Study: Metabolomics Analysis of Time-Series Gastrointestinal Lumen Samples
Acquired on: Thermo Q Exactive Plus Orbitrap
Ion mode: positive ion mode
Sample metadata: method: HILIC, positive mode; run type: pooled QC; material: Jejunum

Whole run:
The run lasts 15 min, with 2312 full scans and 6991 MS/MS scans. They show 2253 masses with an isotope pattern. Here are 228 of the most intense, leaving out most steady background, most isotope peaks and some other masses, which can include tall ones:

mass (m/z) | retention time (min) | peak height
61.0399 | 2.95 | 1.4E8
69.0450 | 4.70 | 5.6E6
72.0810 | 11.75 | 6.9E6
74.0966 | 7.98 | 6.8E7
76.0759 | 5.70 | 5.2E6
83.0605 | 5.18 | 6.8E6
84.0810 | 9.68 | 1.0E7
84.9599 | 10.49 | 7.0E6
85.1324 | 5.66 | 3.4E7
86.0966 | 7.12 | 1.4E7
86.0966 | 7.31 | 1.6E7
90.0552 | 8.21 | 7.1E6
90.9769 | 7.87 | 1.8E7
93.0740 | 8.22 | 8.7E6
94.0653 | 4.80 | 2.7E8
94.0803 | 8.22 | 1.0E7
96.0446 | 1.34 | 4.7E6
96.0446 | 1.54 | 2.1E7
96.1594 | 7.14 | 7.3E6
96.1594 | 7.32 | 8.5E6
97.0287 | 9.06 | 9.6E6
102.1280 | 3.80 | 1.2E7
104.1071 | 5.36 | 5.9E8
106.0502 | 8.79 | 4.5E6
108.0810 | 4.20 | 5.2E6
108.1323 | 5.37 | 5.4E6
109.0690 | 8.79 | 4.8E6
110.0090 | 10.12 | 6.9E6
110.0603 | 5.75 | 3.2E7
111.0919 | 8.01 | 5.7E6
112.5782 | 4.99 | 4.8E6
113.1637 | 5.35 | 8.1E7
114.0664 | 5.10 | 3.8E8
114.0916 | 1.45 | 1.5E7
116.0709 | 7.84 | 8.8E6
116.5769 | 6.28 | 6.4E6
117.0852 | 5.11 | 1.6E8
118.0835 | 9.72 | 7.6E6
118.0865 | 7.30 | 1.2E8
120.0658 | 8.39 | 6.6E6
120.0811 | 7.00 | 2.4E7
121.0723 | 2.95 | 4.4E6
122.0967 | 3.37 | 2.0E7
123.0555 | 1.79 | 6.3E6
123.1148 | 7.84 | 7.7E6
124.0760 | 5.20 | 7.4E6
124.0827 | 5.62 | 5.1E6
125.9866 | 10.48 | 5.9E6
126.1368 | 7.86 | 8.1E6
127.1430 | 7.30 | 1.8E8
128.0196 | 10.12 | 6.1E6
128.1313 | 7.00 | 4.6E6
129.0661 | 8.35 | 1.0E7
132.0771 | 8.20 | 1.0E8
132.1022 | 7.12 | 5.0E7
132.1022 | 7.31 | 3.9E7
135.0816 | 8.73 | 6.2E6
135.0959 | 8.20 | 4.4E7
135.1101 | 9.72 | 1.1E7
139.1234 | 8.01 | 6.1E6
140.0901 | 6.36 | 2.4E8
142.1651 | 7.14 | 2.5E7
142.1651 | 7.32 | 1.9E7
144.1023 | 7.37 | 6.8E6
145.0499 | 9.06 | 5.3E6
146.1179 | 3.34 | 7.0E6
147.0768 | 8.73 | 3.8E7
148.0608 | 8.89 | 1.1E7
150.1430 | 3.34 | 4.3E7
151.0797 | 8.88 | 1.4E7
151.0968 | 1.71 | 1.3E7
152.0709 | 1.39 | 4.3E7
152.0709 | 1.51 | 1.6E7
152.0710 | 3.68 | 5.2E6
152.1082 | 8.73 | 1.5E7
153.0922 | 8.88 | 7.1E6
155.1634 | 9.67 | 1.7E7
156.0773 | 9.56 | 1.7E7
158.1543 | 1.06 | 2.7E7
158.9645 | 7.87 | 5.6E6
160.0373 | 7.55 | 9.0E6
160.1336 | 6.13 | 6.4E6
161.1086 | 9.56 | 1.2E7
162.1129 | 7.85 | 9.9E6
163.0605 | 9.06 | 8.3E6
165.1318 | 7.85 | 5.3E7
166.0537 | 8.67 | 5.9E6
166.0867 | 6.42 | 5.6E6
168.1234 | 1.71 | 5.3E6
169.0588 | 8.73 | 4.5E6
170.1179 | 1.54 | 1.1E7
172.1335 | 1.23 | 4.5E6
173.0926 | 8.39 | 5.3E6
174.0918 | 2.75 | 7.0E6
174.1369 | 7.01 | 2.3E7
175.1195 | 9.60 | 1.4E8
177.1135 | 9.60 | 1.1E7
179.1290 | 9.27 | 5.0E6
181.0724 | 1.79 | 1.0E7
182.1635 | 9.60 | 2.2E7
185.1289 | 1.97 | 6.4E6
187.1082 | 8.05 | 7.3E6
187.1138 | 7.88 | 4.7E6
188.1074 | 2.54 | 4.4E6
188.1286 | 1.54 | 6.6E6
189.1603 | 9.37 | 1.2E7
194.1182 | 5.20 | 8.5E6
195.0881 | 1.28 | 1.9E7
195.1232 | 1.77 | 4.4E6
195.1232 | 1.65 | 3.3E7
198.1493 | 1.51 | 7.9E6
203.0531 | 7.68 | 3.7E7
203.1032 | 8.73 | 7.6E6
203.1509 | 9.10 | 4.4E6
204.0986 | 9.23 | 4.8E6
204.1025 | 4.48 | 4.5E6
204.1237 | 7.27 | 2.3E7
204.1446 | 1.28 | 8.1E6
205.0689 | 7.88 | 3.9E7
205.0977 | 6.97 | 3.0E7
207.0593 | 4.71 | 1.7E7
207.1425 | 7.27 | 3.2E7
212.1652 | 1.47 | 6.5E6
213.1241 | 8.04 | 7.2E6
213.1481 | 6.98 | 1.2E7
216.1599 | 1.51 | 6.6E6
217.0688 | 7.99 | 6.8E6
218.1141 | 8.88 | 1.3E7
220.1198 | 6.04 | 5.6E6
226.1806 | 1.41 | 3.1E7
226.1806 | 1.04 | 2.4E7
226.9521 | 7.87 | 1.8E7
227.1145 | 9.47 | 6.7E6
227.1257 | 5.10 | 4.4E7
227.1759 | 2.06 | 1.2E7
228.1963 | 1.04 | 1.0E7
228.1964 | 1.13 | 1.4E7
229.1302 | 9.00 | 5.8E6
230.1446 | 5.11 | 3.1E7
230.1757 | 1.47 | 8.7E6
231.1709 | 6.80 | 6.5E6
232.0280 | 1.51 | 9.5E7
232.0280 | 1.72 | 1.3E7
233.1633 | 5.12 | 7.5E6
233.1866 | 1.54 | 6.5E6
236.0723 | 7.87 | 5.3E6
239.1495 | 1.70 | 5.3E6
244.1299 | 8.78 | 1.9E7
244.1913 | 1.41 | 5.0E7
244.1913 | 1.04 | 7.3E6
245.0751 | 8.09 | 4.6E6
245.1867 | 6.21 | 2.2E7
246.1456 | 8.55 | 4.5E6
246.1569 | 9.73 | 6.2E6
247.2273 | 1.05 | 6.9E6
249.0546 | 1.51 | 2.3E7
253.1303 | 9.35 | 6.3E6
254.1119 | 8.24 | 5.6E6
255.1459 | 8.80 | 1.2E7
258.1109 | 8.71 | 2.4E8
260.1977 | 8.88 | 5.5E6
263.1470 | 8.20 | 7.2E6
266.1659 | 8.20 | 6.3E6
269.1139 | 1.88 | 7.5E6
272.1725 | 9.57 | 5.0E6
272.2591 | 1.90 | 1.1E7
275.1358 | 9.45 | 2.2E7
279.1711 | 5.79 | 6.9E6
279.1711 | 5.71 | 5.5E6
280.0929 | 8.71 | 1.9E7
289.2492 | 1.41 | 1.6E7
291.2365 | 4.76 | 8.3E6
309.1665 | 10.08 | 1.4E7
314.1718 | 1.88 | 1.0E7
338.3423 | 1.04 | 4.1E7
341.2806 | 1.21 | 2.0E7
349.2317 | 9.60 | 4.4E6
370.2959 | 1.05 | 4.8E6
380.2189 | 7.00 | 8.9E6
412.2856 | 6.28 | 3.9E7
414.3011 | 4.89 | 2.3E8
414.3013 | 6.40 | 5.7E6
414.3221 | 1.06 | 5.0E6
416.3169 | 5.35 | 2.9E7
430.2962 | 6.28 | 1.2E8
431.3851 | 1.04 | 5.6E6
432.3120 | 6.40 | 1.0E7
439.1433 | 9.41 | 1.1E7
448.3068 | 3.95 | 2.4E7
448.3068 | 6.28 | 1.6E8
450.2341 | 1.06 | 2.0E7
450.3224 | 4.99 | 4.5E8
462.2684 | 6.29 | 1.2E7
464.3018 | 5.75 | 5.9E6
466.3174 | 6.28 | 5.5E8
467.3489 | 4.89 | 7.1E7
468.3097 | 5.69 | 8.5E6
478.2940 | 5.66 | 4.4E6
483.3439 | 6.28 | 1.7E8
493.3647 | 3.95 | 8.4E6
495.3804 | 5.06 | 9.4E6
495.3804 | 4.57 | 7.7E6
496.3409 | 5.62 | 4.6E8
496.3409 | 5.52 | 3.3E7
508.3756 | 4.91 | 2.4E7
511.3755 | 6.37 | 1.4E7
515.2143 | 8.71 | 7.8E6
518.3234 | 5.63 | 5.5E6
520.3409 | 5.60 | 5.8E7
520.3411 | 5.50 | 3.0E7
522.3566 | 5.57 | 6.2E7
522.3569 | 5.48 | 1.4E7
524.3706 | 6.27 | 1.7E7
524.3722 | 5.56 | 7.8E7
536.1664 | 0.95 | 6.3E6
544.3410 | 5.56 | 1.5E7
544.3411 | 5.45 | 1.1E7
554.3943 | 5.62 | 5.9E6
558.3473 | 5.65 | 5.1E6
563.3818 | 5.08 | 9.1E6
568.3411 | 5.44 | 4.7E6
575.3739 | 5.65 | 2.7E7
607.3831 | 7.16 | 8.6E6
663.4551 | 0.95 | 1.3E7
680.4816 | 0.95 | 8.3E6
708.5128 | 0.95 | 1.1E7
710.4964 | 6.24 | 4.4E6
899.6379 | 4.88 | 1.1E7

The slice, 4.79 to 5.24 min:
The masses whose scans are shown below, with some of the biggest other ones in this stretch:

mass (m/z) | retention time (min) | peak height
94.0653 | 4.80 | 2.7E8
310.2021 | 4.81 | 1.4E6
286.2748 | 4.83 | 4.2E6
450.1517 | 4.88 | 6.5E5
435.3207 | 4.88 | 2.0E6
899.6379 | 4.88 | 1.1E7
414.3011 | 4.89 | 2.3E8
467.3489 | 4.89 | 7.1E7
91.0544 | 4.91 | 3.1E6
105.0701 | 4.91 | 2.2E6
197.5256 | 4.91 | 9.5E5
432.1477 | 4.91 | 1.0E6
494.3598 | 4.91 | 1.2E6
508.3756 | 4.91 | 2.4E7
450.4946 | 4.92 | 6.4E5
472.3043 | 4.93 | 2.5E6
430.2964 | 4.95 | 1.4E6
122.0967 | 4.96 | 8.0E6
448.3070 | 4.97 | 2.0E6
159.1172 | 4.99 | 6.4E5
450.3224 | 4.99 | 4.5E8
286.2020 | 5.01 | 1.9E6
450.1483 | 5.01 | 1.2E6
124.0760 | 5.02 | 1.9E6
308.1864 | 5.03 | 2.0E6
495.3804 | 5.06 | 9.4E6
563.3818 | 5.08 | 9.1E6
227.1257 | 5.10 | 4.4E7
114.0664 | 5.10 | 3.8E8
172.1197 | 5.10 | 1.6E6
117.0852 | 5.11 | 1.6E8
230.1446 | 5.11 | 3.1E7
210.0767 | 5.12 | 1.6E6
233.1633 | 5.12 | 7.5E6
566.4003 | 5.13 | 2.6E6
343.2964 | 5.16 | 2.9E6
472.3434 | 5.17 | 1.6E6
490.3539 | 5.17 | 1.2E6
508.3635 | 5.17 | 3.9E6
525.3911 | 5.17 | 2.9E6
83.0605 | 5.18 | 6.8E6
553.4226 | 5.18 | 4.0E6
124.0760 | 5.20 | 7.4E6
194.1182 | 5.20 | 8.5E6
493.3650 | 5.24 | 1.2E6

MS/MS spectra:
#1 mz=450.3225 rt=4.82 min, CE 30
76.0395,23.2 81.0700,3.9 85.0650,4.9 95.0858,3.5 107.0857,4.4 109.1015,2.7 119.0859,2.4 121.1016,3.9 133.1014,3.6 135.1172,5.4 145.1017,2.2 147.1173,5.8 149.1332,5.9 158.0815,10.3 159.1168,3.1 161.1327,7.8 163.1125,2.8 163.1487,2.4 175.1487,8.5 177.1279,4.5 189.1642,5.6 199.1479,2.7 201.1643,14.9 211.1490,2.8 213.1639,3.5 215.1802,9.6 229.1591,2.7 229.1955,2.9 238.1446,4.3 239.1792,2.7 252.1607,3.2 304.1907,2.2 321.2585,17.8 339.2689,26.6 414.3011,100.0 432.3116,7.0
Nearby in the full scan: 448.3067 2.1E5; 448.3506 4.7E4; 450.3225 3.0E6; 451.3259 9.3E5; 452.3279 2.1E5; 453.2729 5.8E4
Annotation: Putatively Glycoursodeoxycholic acid (C26H43NO5, [M+H]+): CC(CCC(=O)NCC(=O)O)C1CCC2C3C(O)CC4CC(O)CCC4(C)C3CCC12C The spectrum does not separate it from glycodeoxycholic acid (CC(CCC(=O)NCC(=O)O)C1CCC2C3CCC4CC(O)CCC4(C)C3CC(O)C12C). (Lipids and lipid-like molecules / Steroids and steroid derivatives).
Peak assignments:
- 76.0395: C2H6NO2+
- 81.0700: C6H9+
- 85.0650: C5H9O+
- 95.0858: C7H11+
- 107.0857: C8H11+
- 109.1015: C8H13+
- 119.0859: C9H11+
- 121.1016: C9H13+
- 133.1014: C10H13+
- 135.1172: C10H15+
- 145.1017: C11H13+
- 147.1173: C11H15+
- 149.1332: C11H17+
- 158.0815: C7H12NO3+
- 159.1168: C12H15+
- 161.1327: C12H17+
- 163.1125: C11H15O+
- 163.1487: C12H19+
- 175.1487: C13H19+
- 177.1279: C12H17O+
- 189.1642: C14H21+
- 199.1479: C15H19+
- 201.1643: C15H21+
- 211.1490: C16H19+
- 213.1639: C16H21+
- 215.1802: C16H23+
- 229.1591: C16H21O+
- 229.1955: C17H25+
- 238.1446: C13H20NO3+
- 239.1792: C18H23+
- 252.1607: C14H22NO3+
- 321.2585: C24H33+
- 339.2689: C24H35O+
- 414.3011: C26H40NO3+
- 432.3116: C26H42NO4+

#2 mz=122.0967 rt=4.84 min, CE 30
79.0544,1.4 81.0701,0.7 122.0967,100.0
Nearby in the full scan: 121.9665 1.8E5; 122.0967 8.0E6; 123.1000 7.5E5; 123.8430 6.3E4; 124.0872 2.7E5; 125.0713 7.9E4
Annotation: The ion is C8H12N+. This scan alone may not settle the call.
Peak assignments:
- 79.0544: C6H7+
- 81.0701: C6H9+
- 122.0967: C8H12N+ precursor

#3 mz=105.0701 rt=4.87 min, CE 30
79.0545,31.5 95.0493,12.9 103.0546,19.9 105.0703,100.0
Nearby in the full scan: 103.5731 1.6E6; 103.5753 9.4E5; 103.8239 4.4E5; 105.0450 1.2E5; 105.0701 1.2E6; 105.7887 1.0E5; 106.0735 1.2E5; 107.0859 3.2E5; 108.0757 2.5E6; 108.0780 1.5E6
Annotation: The ion is C8H9+.

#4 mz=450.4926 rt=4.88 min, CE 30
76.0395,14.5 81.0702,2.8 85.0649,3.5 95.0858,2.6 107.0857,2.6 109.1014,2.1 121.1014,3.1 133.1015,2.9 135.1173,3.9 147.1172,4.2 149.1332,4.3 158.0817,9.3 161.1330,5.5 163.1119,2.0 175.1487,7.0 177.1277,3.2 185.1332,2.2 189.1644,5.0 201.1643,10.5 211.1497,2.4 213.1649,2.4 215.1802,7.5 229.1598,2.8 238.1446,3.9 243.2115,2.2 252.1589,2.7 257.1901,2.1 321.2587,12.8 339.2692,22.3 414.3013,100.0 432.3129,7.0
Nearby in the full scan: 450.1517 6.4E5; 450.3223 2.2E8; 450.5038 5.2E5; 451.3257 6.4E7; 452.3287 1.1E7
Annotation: By mass alone: 161.1330 C12H17+, 158.0817 C7H12NO3+, 76.0395 C2H6NO2+.

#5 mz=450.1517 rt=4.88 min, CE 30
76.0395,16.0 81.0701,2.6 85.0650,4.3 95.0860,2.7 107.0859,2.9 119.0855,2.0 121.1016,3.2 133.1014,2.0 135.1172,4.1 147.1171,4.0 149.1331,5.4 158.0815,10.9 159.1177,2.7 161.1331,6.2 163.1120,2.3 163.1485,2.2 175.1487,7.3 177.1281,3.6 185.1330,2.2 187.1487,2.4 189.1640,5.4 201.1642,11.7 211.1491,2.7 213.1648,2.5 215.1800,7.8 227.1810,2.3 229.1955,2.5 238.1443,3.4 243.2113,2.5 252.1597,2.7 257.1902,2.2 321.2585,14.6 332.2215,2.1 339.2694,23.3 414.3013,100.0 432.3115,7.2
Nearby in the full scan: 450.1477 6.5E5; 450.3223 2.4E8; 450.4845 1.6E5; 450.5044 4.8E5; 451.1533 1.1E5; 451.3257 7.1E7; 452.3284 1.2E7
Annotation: By mass alone: 161.1331 C12H17+, 158.0815 C7H12NO3+, 149.1331 C11H17+, 76.0395 C2H6NO2+. The spectrum may be mixed.

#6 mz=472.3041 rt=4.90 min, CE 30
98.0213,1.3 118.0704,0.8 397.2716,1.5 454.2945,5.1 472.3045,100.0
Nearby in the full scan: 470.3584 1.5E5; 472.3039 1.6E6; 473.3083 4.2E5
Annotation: [M+Na]+ of C26H43NO5; best candidate, uncertain: glycodeoxycholic acid, CC(CCC(=O)NCC(=O)O)C1CCC2C3CCC4CC(O)CCC4(C)C3CC(O)C12C. Likely class: Steroids and steroid derivatives.
Chance of each structure for C26H43NO5 [M+Na]+:
- glycodeoxycholic acid, CC(CCC(=O)NCC(=O)O)C1CCC2C3CCC4CC(O)CCC4(C)C3CC(O)C12C (0.55)
- Glycoursodeoxycholic acid, CC(CCC(=O)NCC(=O)O)C1CCC2C3C(O)CC4CC(O)CCC4(C)C3CCC12C (0.07)
- Glycohyodeoxycholic acid, CC(CCC(=O)NCC(=O)O)C1CCC2C3CC(O)C4CC(O)CCC4(C)C3CCC12C (0.04)
- something else (0.34)
Peak assignments:
- 98.0213: C2H5NNaO2+
- 397.2716: C24H38NaO3+
- 454.2945: C26H41NNaO4+
- 472.3045: C26H43NNaO5+ precursor

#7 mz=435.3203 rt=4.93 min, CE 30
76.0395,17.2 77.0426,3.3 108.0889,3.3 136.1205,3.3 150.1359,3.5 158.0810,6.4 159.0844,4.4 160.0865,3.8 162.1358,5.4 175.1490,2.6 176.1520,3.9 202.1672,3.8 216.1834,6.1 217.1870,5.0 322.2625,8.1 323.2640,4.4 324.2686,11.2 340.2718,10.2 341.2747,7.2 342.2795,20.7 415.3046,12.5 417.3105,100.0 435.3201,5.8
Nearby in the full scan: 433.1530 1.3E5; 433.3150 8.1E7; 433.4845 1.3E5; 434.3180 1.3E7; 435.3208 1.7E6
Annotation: Precursor loses H2O to 417.3105. By mass alone: 76.0395 C2H6NO2+.

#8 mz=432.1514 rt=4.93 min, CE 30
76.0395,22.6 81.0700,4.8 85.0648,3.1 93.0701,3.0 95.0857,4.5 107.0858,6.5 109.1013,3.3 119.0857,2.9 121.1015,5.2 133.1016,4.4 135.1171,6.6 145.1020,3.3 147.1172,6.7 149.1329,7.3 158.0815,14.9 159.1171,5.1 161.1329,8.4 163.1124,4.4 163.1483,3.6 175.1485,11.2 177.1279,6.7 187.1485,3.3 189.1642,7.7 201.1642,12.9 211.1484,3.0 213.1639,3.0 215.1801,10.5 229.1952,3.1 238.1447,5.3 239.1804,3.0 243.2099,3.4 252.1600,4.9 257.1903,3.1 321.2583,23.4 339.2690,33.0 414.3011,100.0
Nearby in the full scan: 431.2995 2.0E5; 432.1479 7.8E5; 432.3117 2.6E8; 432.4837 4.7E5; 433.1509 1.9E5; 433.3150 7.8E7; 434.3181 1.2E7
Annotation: Ion formula probably C18H26NO11+. This ion alone may not settle the call. Some main peaks are unassigned, so the spectrum may be mixed. The spectrum may be mixed.

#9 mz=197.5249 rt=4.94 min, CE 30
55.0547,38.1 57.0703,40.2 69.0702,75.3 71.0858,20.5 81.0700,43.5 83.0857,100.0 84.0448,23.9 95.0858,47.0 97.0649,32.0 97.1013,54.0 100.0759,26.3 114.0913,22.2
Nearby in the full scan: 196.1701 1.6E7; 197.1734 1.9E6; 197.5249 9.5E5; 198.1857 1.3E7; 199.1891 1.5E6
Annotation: Unassigned. The spectrum may be mixed.

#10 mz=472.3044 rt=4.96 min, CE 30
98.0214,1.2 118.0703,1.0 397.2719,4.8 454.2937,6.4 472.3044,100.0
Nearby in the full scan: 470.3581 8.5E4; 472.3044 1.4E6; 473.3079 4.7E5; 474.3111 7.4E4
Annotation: [M+Na]+ of C26H43NO5; best candidate, uncertain: glycodeoxycholic acid, CC(CCC(=O)NCC(=O)O)C1CCC2C3CCC4CC(O)CCC4(C)C3CC(O)C12C. Likely class: Steroids and steroid derivatives.
Chance of each structure for C26H43NO5 [M+Na]+:
- glycodeoxycholic acid, CC(CCC(=O)NCC(=O)O)C1CCC2C3CCC4CC(O)CCC4(C)C3CC(O)C12C (0.55)
- Glycoursodeoxycholic acid, CC(CCC(=O)NCC(=O)O)C1CCC2C3C(O)CC4CC(O)CCC4(C)C3CCC12C (0.07)
- Glycohyodeoxycholic acid, CC(CCC(=O)NCC(=O)O)C1CCC2C3CC(O)C4CC(O)CCC4(C)C3CCC12C (0.04)
- something else (0.34)
Peak assignments:
- 98.0214: C2H5NNaO2+
- 397.2719: C24H38NaO3+
- 454.2937: C26H41NNaO4+
- 472.3044: C26H43NNaO5+ precursor

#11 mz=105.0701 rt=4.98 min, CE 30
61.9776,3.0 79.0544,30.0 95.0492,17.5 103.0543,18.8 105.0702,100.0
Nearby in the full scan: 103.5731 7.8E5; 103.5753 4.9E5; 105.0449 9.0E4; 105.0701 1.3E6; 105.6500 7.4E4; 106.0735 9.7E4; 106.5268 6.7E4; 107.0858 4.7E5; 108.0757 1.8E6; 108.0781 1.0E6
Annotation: The ion is C8H9+.

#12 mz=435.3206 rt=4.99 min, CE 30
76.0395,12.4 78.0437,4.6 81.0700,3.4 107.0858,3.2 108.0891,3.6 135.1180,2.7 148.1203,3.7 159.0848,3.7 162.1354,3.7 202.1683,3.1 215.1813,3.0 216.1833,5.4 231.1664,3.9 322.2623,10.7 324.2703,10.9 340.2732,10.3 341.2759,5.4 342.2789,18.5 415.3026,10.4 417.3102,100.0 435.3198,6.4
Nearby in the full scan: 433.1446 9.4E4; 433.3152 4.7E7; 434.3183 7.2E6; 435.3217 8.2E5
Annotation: Tentative formulas, best first: C23H44N2NaO4+ 0.08. Precursor loses H2O to 417.3102. By mass alone: 76.0395 C2H6NO2+.

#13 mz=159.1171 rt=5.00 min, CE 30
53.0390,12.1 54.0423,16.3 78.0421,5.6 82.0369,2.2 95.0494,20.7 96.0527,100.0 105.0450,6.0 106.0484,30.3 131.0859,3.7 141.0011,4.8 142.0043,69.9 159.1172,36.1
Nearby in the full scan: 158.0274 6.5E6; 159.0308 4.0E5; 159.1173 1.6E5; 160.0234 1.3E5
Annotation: The ion is C12H15+. Possibly formed in the source. Some main peaks are unassigned, so the spectrum may be mixed. The spectrum may be mixed.

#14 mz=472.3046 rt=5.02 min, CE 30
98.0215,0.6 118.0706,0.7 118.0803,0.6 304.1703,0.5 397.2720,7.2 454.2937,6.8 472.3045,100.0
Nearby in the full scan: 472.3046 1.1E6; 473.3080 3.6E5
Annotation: [M+Na]+ of C26H43NO5; best candidate, uncertain: glycodeoxycholic acid, CC(CCC(=O)NCC(=O)O)C1CCC2C3CCC4CC(O)CCC4(C)C3CC(O)C12C. Likely class: Steroids and steroid derivatives.
Chance of each structure for C26H43NO5 [M+Na]+:
- glycodeoxycholic acid, CC(CCC(=O)NCC(=O)O)C1CCC2C3CCC4CC(O)CCC4(C)C3CC(O)C12C (0.53)
- CC(CCC(=O)NCC(=O)O)C1CCC2C3C(O)CC4CCCCC4(C)C3CC(O)C12C (in silico) (0.06)
- Glycohyodeoxycholic acid, CC(CCC(=O)NCC(=O)O)C1CCC2C3CC(O)C4CC(O)CCC4(C)C3CCC12C (0.04)
- something else (0.37)
Peak assignments:
- 98.0215: C2H5NNaO2+
- 397.2720: C24H38NaO3+
- 454.2937: C26H41NNaO4+
- 472.3045: C26H43NNaO5+ precursor

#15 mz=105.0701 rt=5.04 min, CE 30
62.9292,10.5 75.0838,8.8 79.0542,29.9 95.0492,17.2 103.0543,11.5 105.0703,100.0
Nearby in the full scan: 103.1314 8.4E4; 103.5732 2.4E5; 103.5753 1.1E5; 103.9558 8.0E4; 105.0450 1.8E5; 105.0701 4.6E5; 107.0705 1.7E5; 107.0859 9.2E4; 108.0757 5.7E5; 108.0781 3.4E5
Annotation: The ion is C8H9+. This scan alone may not settle the call.

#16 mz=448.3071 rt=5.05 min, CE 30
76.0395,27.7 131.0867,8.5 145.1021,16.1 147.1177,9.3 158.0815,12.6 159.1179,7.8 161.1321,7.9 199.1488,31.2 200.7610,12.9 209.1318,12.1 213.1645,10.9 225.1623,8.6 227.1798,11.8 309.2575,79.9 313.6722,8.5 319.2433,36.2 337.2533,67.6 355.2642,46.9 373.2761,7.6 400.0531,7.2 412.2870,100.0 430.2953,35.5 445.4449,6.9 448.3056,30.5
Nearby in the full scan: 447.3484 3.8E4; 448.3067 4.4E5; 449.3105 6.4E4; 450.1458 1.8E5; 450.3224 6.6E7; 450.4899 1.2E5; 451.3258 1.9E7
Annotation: C26H42NO5+; most likely C26H41NO5 as [M+H]+. No structure assigned. Likely class: Steroids and steroid derivatives.
Chance of each structure for C26H41NO5 [M+H]+:
- CC(CCC(=O)NCC(=O)O)C1CCC2C3CCC4CC(O)CCC4(C)C3CC(=O)C12C (in silico) (0.16)
- something else (0.84)
Peak assignments:
- 76.0395: C2H6NO2+
- 131.0867: C10H11+
- 145.1021: C11H13+
- 147.1177: C11H15+
- 158.0815: C7H12NO3+
- 159.1179: C12H15+
- 161.1321: C12H17+
- 199.1488: C15H19+
- 213.1645: C16H21+
- 227.1798: C17H23+
- 309.2575: C23H33+
- 319.2433: C24H31+
- 337.2533: C24H33O+
- 355.2642: C24H35O2+
- 430.2953: C26H40NO4+
- 448.3056: C26H42NO5+ precursor

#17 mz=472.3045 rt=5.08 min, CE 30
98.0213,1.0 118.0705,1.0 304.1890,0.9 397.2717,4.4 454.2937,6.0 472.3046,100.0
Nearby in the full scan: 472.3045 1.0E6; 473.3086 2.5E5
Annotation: [M+Na]+ of C26H43NO5; best candidate, uncertain: glycodeoxycholic acid, CC(CCC(=O)NCC(=O)O)C1CCC2C3CCC4CC(O)CCC4(C)C3CC(O)C12C. Likely class: Steroids and steroid derivatives.
Chance of each structure for C26H43NO5 [M+Na]+:
- glycodeoxycholic acid, CC(CCC(=O)NCC(=O)O)C1CCC2C3CCC4CC(O)CCC4(C)C3CC(O)C12C (0.55)
- Glycoursodeoxycholic acid, CC(CCC(=O)NCC(=O)O)C1CCC2C3C(O)CC4CC(O)CCC4(C)C3CCC12C (0.07)
- Glycohyodeoxycholic acid, CC(CCC(=O)NCC(=O)O)C1CCC2C3CC(O)C4CC(O)CCC4(C)C3CCC12C (0.04)
- something else (0.34)
Peak assignments:
- 98.0213: C2H5NNaO2+
- 304.1890: C16H27NNaO3+
- 397.2717: C24H38NaO3+
- 454.2937: C26H41NNaO4+
- 472.3046: C26H43NNaO5+ precursor

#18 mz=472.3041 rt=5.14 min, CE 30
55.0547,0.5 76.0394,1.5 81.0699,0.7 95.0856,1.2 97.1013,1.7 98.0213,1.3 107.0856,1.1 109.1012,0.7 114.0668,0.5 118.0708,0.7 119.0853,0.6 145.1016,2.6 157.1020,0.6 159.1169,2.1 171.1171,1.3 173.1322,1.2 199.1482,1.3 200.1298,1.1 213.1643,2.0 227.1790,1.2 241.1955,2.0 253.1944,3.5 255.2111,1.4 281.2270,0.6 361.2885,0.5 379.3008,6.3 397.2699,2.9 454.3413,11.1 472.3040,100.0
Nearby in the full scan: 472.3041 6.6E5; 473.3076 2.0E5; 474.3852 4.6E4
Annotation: Ion formula probably C26H43NNaO5+.

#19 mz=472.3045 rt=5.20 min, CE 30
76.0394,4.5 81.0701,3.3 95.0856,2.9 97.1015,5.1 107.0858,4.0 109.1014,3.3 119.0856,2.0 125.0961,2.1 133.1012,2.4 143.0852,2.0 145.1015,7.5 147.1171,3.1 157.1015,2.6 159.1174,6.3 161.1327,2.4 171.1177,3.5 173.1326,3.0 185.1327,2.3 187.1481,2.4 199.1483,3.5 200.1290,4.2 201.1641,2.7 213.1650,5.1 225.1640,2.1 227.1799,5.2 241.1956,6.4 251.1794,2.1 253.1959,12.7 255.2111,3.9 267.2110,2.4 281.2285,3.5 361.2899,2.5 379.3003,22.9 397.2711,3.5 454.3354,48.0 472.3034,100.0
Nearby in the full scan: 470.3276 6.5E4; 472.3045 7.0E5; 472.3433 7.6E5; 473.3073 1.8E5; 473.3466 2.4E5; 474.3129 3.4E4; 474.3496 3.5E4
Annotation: Ion formula probably C26H43NNaO5+. The spectrum may be mixed.

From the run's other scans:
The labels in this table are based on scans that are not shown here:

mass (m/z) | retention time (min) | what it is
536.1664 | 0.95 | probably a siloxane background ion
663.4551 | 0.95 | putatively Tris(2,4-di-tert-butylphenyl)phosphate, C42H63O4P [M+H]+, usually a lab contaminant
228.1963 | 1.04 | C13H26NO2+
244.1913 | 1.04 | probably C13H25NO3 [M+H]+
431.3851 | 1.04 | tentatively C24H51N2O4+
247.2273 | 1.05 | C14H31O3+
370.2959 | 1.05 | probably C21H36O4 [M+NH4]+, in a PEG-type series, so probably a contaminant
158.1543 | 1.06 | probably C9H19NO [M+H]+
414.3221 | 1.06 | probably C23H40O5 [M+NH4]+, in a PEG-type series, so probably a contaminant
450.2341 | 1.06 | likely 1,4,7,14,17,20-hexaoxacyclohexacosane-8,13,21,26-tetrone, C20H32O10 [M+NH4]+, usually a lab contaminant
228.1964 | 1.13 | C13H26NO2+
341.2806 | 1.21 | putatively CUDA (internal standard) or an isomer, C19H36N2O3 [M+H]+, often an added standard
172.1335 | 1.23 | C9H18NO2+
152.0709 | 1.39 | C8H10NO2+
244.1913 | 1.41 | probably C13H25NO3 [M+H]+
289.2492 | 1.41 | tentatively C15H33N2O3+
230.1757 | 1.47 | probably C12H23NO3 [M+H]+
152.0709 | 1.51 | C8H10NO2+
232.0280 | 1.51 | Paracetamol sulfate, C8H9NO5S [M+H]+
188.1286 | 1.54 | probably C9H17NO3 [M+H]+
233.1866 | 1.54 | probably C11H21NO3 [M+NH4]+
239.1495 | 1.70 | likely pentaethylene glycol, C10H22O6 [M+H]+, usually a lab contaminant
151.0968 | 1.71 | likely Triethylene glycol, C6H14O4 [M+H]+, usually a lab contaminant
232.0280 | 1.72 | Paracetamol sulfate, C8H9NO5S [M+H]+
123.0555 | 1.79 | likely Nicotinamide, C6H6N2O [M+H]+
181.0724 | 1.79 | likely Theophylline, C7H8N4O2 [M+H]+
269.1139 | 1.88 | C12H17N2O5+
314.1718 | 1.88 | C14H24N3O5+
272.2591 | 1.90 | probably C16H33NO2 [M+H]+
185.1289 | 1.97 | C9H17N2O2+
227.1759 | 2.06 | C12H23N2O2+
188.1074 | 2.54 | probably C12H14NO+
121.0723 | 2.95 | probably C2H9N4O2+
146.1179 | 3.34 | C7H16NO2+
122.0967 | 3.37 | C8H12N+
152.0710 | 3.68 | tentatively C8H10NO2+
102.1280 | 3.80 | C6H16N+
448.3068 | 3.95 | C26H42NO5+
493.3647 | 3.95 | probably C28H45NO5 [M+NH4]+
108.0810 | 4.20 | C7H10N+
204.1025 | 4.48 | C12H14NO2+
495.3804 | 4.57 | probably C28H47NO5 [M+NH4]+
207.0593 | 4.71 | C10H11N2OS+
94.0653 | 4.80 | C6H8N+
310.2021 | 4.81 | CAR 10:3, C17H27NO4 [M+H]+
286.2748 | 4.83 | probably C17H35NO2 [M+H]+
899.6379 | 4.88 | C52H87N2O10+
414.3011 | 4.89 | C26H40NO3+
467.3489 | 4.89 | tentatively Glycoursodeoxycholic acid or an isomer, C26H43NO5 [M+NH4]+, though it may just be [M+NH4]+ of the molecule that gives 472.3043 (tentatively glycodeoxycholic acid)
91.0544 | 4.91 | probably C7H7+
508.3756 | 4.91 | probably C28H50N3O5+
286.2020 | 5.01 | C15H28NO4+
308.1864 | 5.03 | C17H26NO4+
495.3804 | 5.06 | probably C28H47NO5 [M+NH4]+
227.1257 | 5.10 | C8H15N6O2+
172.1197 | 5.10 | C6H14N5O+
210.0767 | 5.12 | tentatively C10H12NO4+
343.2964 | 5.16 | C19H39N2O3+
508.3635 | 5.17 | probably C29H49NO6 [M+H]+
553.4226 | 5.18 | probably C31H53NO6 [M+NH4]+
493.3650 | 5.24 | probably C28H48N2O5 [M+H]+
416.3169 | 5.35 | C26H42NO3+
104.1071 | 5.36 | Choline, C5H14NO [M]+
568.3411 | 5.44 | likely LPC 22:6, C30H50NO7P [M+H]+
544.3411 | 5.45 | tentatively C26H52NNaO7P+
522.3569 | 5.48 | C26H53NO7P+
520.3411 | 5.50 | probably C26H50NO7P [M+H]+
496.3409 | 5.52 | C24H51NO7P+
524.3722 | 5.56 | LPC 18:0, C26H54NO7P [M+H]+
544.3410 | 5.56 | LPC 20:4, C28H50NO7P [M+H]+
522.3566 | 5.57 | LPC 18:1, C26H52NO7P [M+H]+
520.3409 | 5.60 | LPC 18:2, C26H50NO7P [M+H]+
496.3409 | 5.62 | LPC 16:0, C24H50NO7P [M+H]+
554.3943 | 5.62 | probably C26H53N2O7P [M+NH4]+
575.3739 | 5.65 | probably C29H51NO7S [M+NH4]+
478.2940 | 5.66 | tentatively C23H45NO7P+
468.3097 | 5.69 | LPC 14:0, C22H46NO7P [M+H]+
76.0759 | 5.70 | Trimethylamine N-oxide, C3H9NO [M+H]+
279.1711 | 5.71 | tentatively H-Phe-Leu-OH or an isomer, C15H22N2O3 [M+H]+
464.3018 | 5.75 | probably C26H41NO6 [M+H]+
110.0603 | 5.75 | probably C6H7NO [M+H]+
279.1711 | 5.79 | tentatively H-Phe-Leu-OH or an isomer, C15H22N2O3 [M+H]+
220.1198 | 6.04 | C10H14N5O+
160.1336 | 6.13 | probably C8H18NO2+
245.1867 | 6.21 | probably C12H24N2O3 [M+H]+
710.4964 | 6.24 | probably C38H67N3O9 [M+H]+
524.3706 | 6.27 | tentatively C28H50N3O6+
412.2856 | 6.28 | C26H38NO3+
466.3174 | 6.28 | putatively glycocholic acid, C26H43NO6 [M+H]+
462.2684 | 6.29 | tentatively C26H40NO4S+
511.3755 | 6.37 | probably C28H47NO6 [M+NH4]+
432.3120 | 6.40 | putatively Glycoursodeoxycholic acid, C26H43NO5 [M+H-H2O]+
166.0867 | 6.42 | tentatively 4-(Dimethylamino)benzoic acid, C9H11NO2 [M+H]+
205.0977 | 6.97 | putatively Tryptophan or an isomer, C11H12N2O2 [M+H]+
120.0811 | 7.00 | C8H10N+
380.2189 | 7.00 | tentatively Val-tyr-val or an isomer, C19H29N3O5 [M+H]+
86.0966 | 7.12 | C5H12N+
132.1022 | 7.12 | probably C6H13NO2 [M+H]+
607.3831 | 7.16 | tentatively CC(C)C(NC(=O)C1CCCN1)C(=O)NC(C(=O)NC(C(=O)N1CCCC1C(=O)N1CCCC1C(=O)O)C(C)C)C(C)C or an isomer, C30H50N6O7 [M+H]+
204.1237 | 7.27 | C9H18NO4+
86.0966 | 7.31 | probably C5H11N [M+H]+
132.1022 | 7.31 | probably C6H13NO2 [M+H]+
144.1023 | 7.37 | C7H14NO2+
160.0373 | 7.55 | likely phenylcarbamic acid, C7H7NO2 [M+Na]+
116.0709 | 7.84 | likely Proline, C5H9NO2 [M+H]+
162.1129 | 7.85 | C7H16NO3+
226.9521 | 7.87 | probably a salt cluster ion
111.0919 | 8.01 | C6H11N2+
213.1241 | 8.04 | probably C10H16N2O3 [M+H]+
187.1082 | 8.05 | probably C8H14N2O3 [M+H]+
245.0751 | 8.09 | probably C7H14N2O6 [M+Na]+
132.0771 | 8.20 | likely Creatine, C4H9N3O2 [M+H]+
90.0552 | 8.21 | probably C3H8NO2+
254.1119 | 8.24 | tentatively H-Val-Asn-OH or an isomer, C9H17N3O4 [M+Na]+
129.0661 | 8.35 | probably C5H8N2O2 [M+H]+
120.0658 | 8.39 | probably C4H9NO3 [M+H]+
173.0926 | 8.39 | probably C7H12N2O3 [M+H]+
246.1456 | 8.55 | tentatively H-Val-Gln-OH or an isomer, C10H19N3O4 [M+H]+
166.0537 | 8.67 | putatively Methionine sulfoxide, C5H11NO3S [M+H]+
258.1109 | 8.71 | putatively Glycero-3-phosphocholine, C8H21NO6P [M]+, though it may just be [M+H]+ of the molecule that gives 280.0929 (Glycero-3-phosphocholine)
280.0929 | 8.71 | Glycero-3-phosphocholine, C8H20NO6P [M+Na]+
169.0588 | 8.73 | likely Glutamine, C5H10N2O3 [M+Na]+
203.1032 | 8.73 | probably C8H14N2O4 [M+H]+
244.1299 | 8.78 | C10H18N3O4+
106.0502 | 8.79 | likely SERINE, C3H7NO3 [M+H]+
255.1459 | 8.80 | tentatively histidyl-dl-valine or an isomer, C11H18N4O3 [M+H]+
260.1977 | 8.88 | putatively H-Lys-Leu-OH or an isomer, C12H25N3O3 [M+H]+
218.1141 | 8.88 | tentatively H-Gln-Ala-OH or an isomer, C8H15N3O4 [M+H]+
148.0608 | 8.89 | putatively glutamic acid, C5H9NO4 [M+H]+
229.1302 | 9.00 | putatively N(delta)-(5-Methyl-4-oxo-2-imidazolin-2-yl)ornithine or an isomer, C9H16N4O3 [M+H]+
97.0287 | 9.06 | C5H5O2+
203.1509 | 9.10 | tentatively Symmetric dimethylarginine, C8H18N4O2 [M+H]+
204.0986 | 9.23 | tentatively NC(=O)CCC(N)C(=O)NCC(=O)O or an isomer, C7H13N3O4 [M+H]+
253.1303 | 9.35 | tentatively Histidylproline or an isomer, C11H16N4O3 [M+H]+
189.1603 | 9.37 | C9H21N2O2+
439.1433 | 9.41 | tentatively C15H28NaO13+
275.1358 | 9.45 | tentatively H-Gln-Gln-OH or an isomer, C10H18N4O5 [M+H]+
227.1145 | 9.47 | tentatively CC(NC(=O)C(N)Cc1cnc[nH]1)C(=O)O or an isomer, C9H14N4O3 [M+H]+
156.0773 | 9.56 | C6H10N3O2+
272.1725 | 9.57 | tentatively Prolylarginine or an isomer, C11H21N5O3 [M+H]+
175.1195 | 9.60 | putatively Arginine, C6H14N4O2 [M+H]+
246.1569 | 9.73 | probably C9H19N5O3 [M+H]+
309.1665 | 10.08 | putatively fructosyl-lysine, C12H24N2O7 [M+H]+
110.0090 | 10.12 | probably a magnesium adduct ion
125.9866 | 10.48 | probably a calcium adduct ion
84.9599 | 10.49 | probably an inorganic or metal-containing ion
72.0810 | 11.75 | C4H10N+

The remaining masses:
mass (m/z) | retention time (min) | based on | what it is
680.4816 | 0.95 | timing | probably [M+NH4]+ of the molecule that gives 663.4551 (putatively Tris(2,4-di-tert-butylphenyl)phosphate), usually a lab contaminant
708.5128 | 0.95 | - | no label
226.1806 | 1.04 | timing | probably [M+H-H2O]+ of the molecule that gives 244.1913 (C13H25NO3)
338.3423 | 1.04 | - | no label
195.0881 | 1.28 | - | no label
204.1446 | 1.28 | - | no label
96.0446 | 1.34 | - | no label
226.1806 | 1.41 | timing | probably [M+H-H2O]+ of the molecule that gives 244.1913 (C13H25NO3)
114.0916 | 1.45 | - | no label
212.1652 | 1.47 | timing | probably [M+H-H2O]+ of the molecule that gives 230.1757 (C12H23NO3)
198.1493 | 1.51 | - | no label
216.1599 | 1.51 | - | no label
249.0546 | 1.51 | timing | probably [M+NH4]+ of the molecule that gives 232.0280 (Paracetamol sulfate)
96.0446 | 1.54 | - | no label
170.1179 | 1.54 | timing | probably [M+H-H2O]+ of the molecule that gives 188.1286 (C9H17NO3)
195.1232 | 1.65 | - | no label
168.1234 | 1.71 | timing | probably [M+NH4]+ of the molecule that gives 151.0968 (likely Triethylene glycol), usually a lab contaminant
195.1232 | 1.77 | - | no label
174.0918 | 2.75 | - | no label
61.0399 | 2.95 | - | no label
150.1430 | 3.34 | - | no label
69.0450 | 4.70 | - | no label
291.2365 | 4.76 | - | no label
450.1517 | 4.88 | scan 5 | no label
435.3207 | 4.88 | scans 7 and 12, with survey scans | probably an isotope peak of 432.3117
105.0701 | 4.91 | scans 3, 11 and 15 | probably C8H9+
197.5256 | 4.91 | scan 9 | no label
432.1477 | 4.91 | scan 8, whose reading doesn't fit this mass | no label
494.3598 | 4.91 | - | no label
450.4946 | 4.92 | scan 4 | no label
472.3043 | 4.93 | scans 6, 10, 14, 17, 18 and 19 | tentatively glycodeoxycholic acid, C26H43NO5 [M+Na]+
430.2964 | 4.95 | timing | probably [M+H-H2O]+ of the molecule that gives 448.3070 (C26H41NO5)
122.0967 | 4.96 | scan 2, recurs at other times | probably C8H12N+ (perhaps background, or a peak's tail)
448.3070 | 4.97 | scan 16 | probably C26H41NO5 [M+H]+
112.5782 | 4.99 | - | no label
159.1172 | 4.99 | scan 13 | probably C12H15+ (the spectrum may be mixed)
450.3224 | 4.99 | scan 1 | putatively Glycoursodeoxycholic acid or an isomer, C26H43NO5 [M+H]+
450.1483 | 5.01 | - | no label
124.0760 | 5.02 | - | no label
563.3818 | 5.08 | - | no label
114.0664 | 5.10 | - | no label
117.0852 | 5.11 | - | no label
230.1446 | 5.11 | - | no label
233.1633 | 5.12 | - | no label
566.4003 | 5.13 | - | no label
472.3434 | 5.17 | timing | probably [M+H-2H2O]+ of the molecule that gives 508.3635 (C29H49NO6)
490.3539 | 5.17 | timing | probably [M+H-H2O]+ of the molecule that gives 508.3635 (C29H49NO6)
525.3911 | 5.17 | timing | probably [M+NH4]+ of the molecule that gives 508.3635 (C29H49NO6)
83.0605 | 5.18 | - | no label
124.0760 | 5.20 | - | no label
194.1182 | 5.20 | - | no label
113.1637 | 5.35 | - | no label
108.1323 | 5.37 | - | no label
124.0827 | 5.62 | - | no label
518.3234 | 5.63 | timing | probably [M+Na]+ of the molecule that gives 496.3409 (LPC 16:0)
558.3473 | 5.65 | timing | probably [M+H]+ of the molecule that gives 575.3739 (C29H51NO7S)
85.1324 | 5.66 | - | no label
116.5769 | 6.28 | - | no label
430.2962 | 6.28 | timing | probably [M+H-2H2O]+ of the molecule that gives 466.3174 (putatively glycocholic acid)
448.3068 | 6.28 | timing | probably [M+H-H2O]+ of the molecule that gives 466.3174 (putatively glycocholic acid)
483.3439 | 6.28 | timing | probably [M+NH4]+ of the molecule that gives 466.3174 (putatively glycocholic acid)
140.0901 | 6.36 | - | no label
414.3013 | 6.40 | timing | probably [M+H-2H2O]+ of the molecule that gives 432.3120 (putatively Glycoursodeoxycholic acid)
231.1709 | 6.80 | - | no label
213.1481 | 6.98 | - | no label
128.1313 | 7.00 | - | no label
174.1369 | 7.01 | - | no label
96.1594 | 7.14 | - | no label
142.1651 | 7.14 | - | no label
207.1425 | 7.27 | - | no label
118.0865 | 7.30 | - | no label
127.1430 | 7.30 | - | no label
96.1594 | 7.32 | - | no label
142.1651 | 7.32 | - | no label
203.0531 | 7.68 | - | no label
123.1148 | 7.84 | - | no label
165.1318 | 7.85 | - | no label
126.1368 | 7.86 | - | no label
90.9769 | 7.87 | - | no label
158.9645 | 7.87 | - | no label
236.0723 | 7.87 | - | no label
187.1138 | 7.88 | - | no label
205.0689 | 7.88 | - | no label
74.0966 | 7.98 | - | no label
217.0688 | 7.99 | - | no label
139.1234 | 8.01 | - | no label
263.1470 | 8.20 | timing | probably [2M+H]+ of the molecule that gives 132.0771 (likely Creatine)
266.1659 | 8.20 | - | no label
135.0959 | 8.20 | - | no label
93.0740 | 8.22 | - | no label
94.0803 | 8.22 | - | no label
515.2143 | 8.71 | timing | probably [2M+H]+ of the molecule that gives 280.0929 (Glycero-3-phosphocholine)
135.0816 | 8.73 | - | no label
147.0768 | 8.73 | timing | probably [M+H]+ of the molecule that gives 169.0588 (likely Glutamine)
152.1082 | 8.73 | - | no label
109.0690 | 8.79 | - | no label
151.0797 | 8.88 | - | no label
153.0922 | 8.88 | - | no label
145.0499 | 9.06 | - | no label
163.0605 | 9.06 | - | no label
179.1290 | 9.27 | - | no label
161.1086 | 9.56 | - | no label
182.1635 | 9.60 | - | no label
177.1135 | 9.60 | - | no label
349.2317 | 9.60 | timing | probably [2M+H]+ of the molecule that gives 175.1195 (putatively Arginine)
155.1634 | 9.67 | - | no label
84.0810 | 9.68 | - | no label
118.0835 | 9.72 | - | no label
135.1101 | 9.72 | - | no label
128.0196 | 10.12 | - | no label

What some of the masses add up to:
- At 0.95 min, 2 masses probably come from one molecule, putatively Tris(2,4-di-tert-butylphenyl)phosphate (C42H63O4P), usually a lab contaminant: 663.4551 [M+H]+ and 680.4816 [M+NH4]+.
- At 1.04 min, 2 masses probably come from one molecule, C13H25NO3: 244.1913 [M+H]+ and 226.1806 [M+H-H2O]+.
- At 1.41 min, 2 masses probably come from one molecule, C13H25NO3: 244.1913 [M+H]+ and 226.1806 [M+H-H2O]+.
- At 1.47 min, 2 masses probably come from one molecule, C12H23NO3: 230.1757 [M+H]+ and 212.1652 [M+H-H2O]+.
- At 1.51 min, 2 masses probably come from one molecule, Paracetamol sulfate (C8H9NO5S): 232.0280 [M+H]+ and 249.0546 [M+NH4]+.
- At 1.54 min, 2 masses probably come from one molecule, C9H17NO3: 188.1286 [M+H]+ and 170.1179 [M+H-H2O]+.
- At 1.71 min, 2 masses probably come from one molecule, likely Triethylene glycol (C6H14O4), usually a lab contaminant: 151.0968 [M+H]+ and 168.1234 [M+NH4]+.
- At 4.97 min, 2 masses probably come from one molecule, C26H41NO5: 448.3070 [M+H]+ and 430.2964 [M+H-H2O]+.
- At 5.17 min, 4 masses probably come from one molecule, C29H49NO6: 508.3635 [M+H]+, 525.3911 [M+NH4]+, 490.3539 [M+H-H2O]+ and 472.3434 [M+H-2H2O]+.
- At 5.62 min, 2 masses probably come from one molecule, LPC 16:0 (C24H50NO7P): 496.3409 [M+H]+ and 518.3234 [M+Na]+.
- At 5.65 min, 2 masses probably come from one molecule, C29H51NO7S: 575.3739 [M+NH4]+ and 558.3473 [M+H]+.
- At 6.28 min, 4 masses probably come from one molecule, putatively glycocholic acid (C26H43NO6): 466.3174 [M+H]+, 483.3439 [M+NH4]+, 448.3068 [M+H-H2O]+ and 430.2962 [M+H-2H2O]+.
- At 6.40 min, 2 masses probably come from one molecule, putatively Glycoursodeoxycholic acid (C26H43NO5): 432.3120 [M+H-H2O]+ and 414.3013 [M+H-2H2O]+.
- At 8.20 min, 2 masses probably come from one molecule, likely Creatine (C4H9N3O2): 132.0771 [M+H]+ and 263.1470 [2M+H]+.
- At 8.71 min, 2 masses probably come from one molecule, Glycero-3-phosphocholine (C8H20NO6P): 280.0929 [M+Na]+ and 515.2143 [2M+H]+.
- At 8.73 min, 2 masses probably come from one molecule, likely Glutamine (C5H10N2O3): 169.0588 [M+Na]+ and 147.0768 [M+H]+.
- At 9.60 min, 2 masses probably come from one molecule, putatively Arginine (C6H14N4O2): 175.1195 [M+H]+ and 349.2317 [2M+H]+.